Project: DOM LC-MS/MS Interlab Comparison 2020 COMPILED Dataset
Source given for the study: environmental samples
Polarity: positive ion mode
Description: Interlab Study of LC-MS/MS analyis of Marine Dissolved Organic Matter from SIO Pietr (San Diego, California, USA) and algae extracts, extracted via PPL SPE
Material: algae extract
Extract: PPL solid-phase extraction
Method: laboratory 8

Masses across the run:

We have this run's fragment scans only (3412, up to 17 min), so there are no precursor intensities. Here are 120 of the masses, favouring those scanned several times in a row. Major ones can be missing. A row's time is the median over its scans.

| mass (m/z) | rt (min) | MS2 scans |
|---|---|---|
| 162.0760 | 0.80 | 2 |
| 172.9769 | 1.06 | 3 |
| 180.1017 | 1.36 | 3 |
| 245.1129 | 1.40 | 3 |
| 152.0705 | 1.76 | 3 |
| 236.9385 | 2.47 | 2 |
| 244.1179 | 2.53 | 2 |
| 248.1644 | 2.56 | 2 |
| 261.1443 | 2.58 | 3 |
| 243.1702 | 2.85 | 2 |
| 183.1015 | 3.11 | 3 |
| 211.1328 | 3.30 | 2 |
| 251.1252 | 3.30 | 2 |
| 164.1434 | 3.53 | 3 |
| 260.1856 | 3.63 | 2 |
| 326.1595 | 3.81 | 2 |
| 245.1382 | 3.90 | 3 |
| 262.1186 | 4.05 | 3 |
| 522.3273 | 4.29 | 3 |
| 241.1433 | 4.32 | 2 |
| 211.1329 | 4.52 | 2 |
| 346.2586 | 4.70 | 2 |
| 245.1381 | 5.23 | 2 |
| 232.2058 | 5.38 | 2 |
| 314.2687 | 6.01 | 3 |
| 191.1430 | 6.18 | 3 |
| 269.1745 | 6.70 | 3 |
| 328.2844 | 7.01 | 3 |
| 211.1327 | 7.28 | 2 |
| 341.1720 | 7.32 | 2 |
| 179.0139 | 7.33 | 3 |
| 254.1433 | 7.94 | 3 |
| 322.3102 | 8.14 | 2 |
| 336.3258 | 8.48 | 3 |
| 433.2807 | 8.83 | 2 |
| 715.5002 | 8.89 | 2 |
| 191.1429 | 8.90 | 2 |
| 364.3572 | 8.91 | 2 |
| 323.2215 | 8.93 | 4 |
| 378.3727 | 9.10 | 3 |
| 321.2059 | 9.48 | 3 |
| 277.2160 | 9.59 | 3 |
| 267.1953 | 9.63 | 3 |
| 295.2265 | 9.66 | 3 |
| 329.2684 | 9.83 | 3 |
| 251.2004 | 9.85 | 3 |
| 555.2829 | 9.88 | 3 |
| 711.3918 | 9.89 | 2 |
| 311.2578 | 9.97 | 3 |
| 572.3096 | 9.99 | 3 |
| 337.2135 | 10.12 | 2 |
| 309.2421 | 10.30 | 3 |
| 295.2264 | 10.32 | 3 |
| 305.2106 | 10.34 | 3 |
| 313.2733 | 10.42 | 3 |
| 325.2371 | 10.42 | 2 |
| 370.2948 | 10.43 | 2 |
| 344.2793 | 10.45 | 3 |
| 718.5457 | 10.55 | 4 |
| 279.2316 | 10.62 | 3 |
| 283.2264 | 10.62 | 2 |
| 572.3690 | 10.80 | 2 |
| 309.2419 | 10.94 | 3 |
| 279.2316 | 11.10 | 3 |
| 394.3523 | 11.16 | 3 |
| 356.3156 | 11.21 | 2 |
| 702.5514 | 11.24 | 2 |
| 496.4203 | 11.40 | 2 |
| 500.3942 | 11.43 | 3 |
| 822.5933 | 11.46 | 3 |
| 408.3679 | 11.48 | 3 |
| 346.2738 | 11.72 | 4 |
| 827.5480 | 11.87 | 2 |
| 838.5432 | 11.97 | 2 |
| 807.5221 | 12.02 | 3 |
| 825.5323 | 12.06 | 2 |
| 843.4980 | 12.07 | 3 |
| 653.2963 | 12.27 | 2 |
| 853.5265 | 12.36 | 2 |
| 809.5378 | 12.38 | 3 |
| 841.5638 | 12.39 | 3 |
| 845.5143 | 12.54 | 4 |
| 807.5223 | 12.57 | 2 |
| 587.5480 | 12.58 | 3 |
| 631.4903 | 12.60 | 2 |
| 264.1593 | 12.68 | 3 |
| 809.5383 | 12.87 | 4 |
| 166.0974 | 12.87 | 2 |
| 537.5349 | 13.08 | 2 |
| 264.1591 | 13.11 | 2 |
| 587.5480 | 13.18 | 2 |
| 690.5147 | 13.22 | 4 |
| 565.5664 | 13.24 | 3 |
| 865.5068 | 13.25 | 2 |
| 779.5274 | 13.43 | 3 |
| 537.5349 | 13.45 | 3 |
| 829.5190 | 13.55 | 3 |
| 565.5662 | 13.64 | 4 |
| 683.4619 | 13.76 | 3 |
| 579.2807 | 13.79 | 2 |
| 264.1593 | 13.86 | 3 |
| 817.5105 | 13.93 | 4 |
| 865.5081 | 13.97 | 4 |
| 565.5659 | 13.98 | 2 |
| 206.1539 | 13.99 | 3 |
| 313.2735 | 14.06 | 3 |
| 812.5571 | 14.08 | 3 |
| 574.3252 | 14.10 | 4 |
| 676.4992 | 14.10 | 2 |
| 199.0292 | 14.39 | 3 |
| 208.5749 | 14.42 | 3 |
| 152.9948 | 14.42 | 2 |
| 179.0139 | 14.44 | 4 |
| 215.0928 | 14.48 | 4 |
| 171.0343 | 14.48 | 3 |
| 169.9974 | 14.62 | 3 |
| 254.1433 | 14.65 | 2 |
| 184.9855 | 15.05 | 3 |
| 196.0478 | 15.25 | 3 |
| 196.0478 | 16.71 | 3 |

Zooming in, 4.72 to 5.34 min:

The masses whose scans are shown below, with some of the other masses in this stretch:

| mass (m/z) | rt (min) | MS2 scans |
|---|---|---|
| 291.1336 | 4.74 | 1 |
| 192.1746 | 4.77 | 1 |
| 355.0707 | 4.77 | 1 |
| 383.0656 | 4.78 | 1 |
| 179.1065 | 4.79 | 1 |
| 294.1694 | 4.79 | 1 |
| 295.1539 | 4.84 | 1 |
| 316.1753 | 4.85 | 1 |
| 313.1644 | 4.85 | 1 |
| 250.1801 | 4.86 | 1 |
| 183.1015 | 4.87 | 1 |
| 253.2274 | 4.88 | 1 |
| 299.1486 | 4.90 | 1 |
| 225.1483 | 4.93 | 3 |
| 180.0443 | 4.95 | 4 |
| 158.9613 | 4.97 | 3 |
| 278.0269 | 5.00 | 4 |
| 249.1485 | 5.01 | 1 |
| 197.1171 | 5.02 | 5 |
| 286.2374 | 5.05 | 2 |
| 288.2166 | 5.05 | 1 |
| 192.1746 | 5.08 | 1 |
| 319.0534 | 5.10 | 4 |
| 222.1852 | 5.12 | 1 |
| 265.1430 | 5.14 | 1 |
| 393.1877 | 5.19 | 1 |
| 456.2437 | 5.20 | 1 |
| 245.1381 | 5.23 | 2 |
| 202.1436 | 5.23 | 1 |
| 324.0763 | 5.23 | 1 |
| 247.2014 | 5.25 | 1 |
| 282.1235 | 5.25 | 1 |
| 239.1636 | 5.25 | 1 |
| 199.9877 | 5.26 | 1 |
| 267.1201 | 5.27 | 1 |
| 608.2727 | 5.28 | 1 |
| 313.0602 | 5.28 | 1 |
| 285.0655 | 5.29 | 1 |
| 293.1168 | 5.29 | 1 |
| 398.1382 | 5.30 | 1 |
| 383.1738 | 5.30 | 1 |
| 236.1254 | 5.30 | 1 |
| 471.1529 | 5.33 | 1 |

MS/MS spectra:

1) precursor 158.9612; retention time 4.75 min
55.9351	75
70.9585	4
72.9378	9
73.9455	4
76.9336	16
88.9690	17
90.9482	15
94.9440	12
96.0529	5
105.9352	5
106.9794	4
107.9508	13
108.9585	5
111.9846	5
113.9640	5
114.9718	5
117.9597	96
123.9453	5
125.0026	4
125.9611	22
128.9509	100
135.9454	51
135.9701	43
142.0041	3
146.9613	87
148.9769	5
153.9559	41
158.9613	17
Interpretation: Reads as inorganic or metal-containing ion.

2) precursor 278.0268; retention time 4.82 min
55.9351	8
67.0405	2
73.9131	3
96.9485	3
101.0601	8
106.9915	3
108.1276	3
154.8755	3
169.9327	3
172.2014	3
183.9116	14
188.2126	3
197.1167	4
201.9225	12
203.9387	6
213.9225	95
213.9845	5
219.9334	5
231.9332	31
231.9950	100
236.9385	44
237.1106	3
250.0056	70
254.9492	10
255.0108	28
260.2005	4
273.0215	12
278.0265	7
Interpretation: Reads as metal adduct ion.

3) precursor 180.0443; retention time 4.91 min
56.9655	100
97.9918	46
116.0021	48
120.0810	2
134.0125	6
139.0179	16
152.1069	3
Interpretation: Reads as calcium adduct ion (CaC6H10N3O+).

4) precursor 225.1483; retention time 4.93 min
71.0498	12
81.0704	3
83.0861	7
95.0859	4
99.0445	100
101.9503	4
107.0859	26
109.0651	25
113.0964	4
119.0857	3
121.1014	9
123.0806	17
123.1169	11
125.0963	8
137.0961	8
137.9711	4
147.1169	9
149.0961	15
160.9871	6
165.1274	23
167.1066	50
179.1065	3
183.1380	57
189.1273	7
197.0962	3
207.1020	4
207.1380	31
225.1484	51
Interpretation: Ion formula C13H21O3+; adduct and structure open.
Annotated peaks:
- 225.1484 precursor
- 207.1380 C13H19O2+ (H2O lost)
- 189.1273 C13H17O+ (2 H2O lost)
- 183.1380 C11H19O2+ (C2H2O lost)
- 167.1066 C10H15O2+ (C3H6O lost)
- 165.1274 C11H17O+ (C2H4O2 lost)
- 149.0961 C10H13O+ (C3H8O2 lost)
- 147.1169 C11H15+ (C2H6O3 lost)
- 137.0961 C9H13O+ (C4H8O2 lost)
- 125.0963 C8H13O+
- 123.1169 C9H15+
- 123.0806 C8H11O+
- 121.1014 C9H13+
- 109.0651 C7H9O+
- 107.0859 C8H11+
- 99.0445 C5H7O2+
- 83.0861 C6H11+
- 71.0498 C4H7O+

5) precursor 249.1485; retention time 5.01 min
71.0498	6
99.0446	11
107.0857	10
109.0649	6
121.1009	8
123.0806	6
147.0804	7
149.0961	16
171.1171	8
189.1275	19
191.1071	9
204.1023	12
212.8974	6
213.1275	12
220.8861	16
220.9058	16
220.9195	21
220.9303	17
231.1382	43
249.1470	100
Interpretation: Neutral losses: H2O to 231.1382, 2 H2O to 213.1275, C2H4O2 to 189.1275. By mass alone: 171.1171 C13H15+, 149.0961 C10H13O+, 147.0804 C10H11O+, 123.0806 C8H11O+, 121.1009 C9H13+, 109.0649 C7H9O+, 107.0857 C8H11+, 99.0446 C5H7O2+. No formula scored well. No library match.

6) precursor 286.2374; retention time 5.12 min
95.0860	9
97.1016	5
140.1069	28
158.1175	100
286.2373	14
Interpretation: Ion C16H32NO3+, likely [M+H]+ of C16H31NO3; structure open.
Annotated peaks:
- 286.2373 precursor
- 158.1175 C8H16NO2+
- 140.1069 C8H14NO+
- 97.1016 C7H13+
- 95.0860 C7H11+

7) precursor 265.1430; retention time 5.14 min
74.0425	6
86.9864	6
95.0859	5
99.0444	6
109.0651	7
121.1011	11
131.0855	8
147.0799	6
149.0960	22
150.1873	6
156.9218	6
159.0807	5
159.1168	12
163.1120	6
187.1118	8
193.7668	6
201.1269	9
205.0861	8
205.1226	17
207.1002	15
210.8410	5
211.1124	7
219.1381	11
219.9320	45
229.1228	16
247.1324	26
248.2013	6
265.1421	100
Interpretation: Neutral losses: H2O to 247.1324, 2 H2O to 229.1228, CH2O2 to 219.1381, C2H4O2 to 205.1226. By mass alone: 163.1120 C11H15O+, 159.1168 C12H15+, 149.0960 C10H13O+, 131.0855 C10H11+, 121.1011 C9H13+, 109.0651 C7H9O+, 99.0444 C5H7O2+, 95.0859 C7H11+. No formula scored well. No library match.

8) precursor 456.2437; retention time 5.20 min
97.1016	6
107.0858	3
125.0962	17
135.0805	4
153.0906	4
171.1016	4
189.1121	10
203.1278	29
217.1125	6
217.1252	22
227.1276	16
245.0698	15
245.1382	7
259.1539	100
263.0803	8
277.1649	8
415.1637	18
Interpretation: Ion C19H38NO11+, likely [M+NH4]+ of C19H34O11; structure open. Likely class: Glycerolipids.
Annotated peaks:
- 277.1649 C13H25O6+
- 259.1539 C13H23O5+
- 245.1382 C12H21O5+
- 227.1276 C12H19O4+
- 203.1278 C10H19O4+
- 189.1121 C9H17O4+
- 135.0805 C9H11O+
- 125.0962 C8H13O+
- 97.1016 C7H13+

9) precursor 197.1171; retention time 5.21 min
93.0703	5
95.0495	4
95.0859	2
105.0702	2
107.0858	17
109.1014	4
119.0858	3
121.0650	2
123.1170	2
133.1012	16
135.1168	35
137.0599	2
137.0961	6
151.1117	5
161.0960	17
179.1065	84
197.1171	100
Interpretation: Level 2: Loliolide | C11H16O3 | [M+H]+ | CC1(C)CC(O)CC2(C)OC(=O)C=C12.
Annotated peaks:
- 197.1171 precursor
- 179.1065 C11H15O2+ (H2O lost)
- 161.0960 C11H13O+ (2 H2O lost)
- 151.1117 C10H15O+ (CH2O2 lost)
- 137.0961 C9H13O+ (C2H4O2 lost)
- 137.0599 C8H9O2+ (C3H8O lost)
- 135.1168 C10H15+ (CH2O3 lost)
- 133.1012 C10H13+ (CH2O2 + H2O lost)
- 123.1170 C9H15+ (C2H2O3 lost)
- 121.0650 C8H9O+ (C3H8O2 lost)
- 119.0858 C9H11+ (C2H6O3 lost)
- 109.1014 C8H13+ (C3H4O3 lost)
- 107.0858 C8H11+ (C3H6O3 lost)
- 105.0702 C8H9+ (C3H8O3 lost)
- 95.0859 C7H11+
- 95.0495 C6H7O+
- 93.0703 C7H9+

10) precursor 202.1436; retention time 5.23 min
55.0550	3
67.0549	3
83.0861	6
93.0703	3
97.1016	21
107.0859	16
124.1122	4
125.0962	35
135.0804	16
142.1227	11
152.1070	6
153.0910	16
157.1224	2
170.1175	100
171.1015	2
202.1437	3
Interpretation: Ion formula C10H20NO3+; adduct and structure open. Likely class: Fatty Acyls.
Annotated peaks:
- 202.1437 precursor
- 170.1175 C9H16NO2+ (CH4O lost)
- 153.0910 C9H13O2+
- 152.1070 C9H14NO+
- 142.1227 C8H16NO+ (C2H4O2 lost)
- 135.0804 C9H11O+
- 125.0962 C8H13O+ (C2H7NO2 lost)
- 124.1122 C8H14N+ (C2H6O3 lost)
- 107.0859 C8H11+
- 97.1016 C7H13+
- 83.0861 C6H11+

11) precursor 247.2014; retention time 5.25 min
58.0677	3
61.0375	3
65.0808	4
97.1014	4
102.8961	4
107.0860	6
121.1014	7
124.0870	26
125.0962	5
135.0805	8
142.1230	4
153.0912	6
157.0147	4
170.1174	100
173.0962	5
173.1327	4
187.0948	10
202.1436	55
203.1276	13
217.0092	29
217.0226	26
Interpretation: Best ion formula, uncertain: C12H27N2O3+. This ion alone may not settle the call.
Annotated peaks:
- 202.1436 C10H20NO3+ (C2H7N lost)
- 170.1174 C9H16NO2+
- 142.1230 C8H16NO+
- 135.0805 C9H11O+
- 125.0962 C8H13O+
- 121.1014 C9H13+
- 107.0860 C8H11+

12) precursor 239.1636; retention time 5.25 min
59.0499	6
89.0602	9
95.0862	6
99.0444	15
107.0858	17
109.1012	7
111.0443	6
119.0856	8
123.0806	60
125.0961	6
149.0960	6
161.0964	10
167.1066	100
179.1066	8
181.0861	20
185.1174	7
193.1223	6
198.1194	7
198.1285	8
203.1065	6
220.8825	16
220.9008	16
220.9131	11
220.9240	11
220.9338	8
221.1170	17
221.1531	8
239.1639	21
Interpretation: Ion formula C14H23O3+; adduct and structure open.
Annotated peaks:
- 239.1639 precursor
- 221.1531 C14H21O2+ (H2O lost)
- 193.1223 C12H17O2+ (C2H6O lost)
- 185.1174 C10H17O3+ (C4H6 lost)
- 181.0861 C10H13O3+ (C4H10 lost)
- 179.1066 C11H15O2+ (C3H8O lost)
- 167.1066 C10H15O2+ (C4H8O lost)
- 161.0964 C11H13O+
- 149.0960 C10H13O+ (C4H10O2 lost)
- 125.0961 C8H13O+
- 123.0806 C8H11O+
- 119.0856 C9H11+
- 111.0443 C6H7O2+
- 109.1012 C8H13+
- 107.0858 C8H11+
- 99.0444 C5H7O2+
- 95.0862 C7H11+
- 59.0499 C3H7O+

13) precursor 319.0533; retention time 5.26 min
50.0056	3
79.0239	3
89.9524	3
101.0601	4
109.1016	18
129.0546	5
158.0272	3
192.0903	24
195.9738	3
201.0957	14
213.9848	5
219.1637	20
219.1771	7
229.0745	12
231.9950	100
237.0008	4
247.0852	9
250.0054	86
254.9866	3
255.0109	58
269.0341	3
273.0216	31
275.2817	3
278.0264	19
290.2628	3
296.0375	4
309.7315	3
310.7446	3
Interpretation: By mass alone: 129.0546 C6H9O3+, 109.1016 C8H13+. No formula scored well. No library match.

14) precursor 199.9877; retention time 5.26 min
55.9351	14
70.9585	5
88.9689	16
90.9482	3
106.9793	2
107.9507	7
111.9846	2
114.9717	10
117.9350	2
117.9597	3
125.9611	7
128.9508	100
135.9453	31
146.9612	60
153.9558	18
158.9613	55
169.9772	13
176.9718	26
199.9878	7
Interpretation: Reads as inorganic or metal-containing ion.

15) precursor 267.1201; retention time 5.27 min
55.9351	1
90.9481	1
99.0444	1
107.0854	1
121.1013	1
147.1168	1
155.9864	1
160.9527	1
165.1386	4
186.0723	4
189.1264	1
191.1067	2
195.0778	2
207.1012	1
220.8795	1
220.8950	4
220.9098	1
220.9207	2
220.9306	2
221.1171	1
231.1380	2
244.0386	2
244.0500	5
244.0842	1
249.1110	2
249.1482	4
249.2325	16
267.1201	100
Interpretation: Best ion formula, uncertain: C12H20NaO5+. This scan alone may not settle the call.

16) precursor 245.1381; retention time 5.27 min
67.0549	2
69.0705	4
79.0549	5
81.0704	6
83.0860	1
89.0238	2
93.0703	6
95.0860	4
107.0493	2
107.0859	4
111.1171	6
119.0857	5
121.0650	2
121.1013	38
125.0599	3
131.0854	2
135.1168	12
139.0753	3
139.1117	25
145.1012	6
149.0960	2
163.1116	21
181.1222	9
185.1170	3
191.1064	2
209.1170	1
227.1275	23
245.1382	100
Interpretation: Ion formula C12H21O5+; adduct and structure open.
Annotated peaks:
- 245.1382 precursor
- 227.1275 C12H19O4+ (H2O lost)
- 191.1064 C12H15O2+ (3 H2O lost)
- 185.1170 C10H17O3+ (C2H4O2 lost)
- 181.1222 C11H17O2+ (CH2O2 + H2O lost)
- 163.1116 C11H15O+
- 149.0960 C10H13O+
- 145.1012 C11H13+
- 139.1117 C9H15O+
- 139.0753 C8H11O2+
- 135.1168 C10H15+
- 131.0854 C10H11+
- 125.0599 C7H9O2+
- 121.1013 C9H13+
- 121.0650 C8H9O+
- 119.0857 C9H11+
- 111.1171 C8H15+
- 107.0859 C8H11+
- 107.0493 C7H7O+
- 95.0860 C7H11+
- 93.0703 C7H9+
- 89.0238 C3H5O3+
- 81.0704 C6H9+
- 79.0549 C6H7+
- 69.0705 C5H9+
- 67.0549 C5H7+

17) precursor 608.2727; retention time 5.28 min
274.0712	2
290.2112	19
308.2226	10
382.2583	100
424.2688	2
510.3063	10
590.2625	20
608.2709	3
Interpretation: Neutral losses: H2O to 590.2625. Ranked ion formulas (unconfirmed): C27H46NO12S+, score 0.16. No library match.

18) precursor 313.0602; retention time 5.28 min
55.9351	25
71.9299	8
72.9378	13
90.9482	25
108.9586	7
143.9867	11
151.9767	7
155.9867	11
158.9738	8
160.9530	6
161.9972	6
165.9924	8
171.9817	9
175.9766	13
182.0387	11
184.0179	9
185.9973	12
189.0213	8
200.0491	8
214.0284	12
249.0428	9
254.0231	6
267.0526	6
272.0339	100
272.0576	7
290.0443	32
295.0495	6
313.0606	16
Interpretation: Reads as iron adduct ion (FeC12H19NO5+).

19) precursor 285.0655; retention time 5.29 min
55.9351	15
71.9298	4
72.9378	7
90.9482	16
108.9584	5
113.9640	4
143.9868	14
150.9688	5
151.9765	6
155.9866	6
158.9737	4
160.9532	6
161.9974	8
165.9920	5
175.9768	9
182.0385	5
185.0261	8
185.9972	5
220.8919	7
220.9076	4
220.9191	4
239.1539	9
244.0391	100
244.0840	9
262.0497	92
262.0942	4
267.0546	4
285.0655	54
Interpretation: Reads as iron adduct ion (FeC11H19NO4+).

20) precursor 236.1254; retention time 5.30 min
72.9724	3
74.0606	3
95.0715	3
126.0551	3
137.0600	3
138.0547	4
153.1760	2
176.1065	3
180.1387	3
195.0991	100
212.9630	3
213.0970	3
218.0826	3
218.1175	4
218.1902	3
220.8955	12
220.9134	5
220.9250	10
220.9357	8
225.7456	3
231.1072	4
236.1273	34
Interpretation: Best ion formula, uncertain: C11H19NNaO3+.
Annotated peaks:
- 236.1273 precursor
- 195.0991 C9H16NaO3+ (C2H3N lost)

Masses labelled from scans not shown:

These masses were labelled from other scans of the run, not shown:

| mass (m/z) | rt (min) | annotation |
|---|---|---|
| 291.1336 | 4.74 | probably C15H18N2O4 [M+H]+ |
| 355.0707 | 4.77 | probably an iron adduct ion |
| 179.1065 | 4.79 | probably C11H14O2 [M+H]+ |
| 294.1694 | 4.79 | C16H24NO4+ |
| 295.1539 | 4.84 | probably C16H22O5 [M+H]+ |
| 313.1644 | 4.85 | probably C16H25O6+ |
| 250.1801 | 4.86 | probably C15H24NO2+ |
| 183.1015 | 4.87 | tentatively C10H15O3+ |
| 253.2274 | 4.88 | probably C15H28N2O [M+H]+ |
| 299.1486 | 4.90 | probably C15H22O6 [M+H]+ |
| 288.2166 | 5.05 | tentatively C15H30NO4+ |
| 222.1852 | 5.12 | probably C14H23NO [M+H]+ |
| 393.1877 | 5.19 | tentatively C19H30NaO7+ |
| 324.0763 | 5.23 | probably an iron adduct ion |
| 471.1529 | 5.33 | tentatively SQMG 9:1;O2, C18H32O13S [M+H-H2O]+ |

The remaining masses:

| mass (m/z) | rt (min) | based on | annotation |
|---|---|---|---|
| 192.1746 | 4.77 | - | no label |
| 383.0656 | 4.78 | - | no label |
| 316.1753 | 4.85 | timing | probably [M+NH4]+ of the molecule that gives 299.1486 (C15H22O6) |
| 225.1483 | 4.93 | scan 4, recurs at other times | C13H21O3+ (perhaps background, or a peak's tail) |
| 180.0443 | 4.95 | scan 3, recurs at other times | probably a calcium adduct ion (perhaps background, or a peak's tail) |
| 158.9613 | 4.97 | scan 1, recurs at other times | probably an inorganic or metal-containing ion (perhaps background, or a peak's tail) |
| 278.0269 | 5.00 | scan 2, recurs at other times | probably a metal adduct ion (perhaps background, or a peak's tail) |
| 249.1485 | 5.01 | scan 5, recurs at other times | no label (perhaps background, or a peak's tail) |
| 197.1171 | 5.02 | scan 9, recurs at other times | putatively Loliolide, C11H16O3 [M+H]+ (perhaps background, or a peak's tail) |
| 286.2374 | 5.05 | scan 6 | probably C16H31NO3 [M+H]+ |
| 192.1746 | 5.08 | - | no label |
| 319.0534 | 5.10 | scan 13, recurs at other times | no label (perhaps background, or a peak's tail) |
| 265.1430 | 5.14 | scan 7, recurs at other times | no label (perhaps background, or a peak's tail) |
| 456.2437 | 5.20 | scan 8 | probably C19H34O11 [M+NH4]+ |
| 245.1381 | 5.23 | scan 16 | C12H21O5+ |
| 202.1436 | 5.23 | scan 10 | C10H20NO3+ |
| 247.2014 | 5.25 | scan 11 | tentatively C12H27N2O3+ |
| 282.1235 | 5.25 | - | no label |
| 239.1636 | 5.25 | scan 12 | C14H23O3+ |
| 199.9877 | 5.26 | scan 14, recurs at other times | probably an inorganic or metal-containing ion (perhaps background, or a peak's tail) |
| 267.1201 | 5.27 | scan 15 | tentatively C12H20NaO5+ |
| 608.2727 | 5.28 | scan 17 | no label |
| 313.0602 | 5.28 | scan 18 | probably an iron adduct ion |
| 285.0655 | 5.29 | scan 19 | probably an iron adduct ion |
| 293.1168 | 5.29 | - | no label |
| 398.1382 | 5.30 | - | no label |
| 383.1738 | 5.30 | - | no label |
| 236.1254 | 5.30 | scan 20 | tentatively C11H19NNaO3+ |

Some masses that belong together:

- At 4.90 min, 2 masses probably come from one molecule, C15H22O6: 299.1486 [M+H]+ and 316.1753 [M+NH4]+.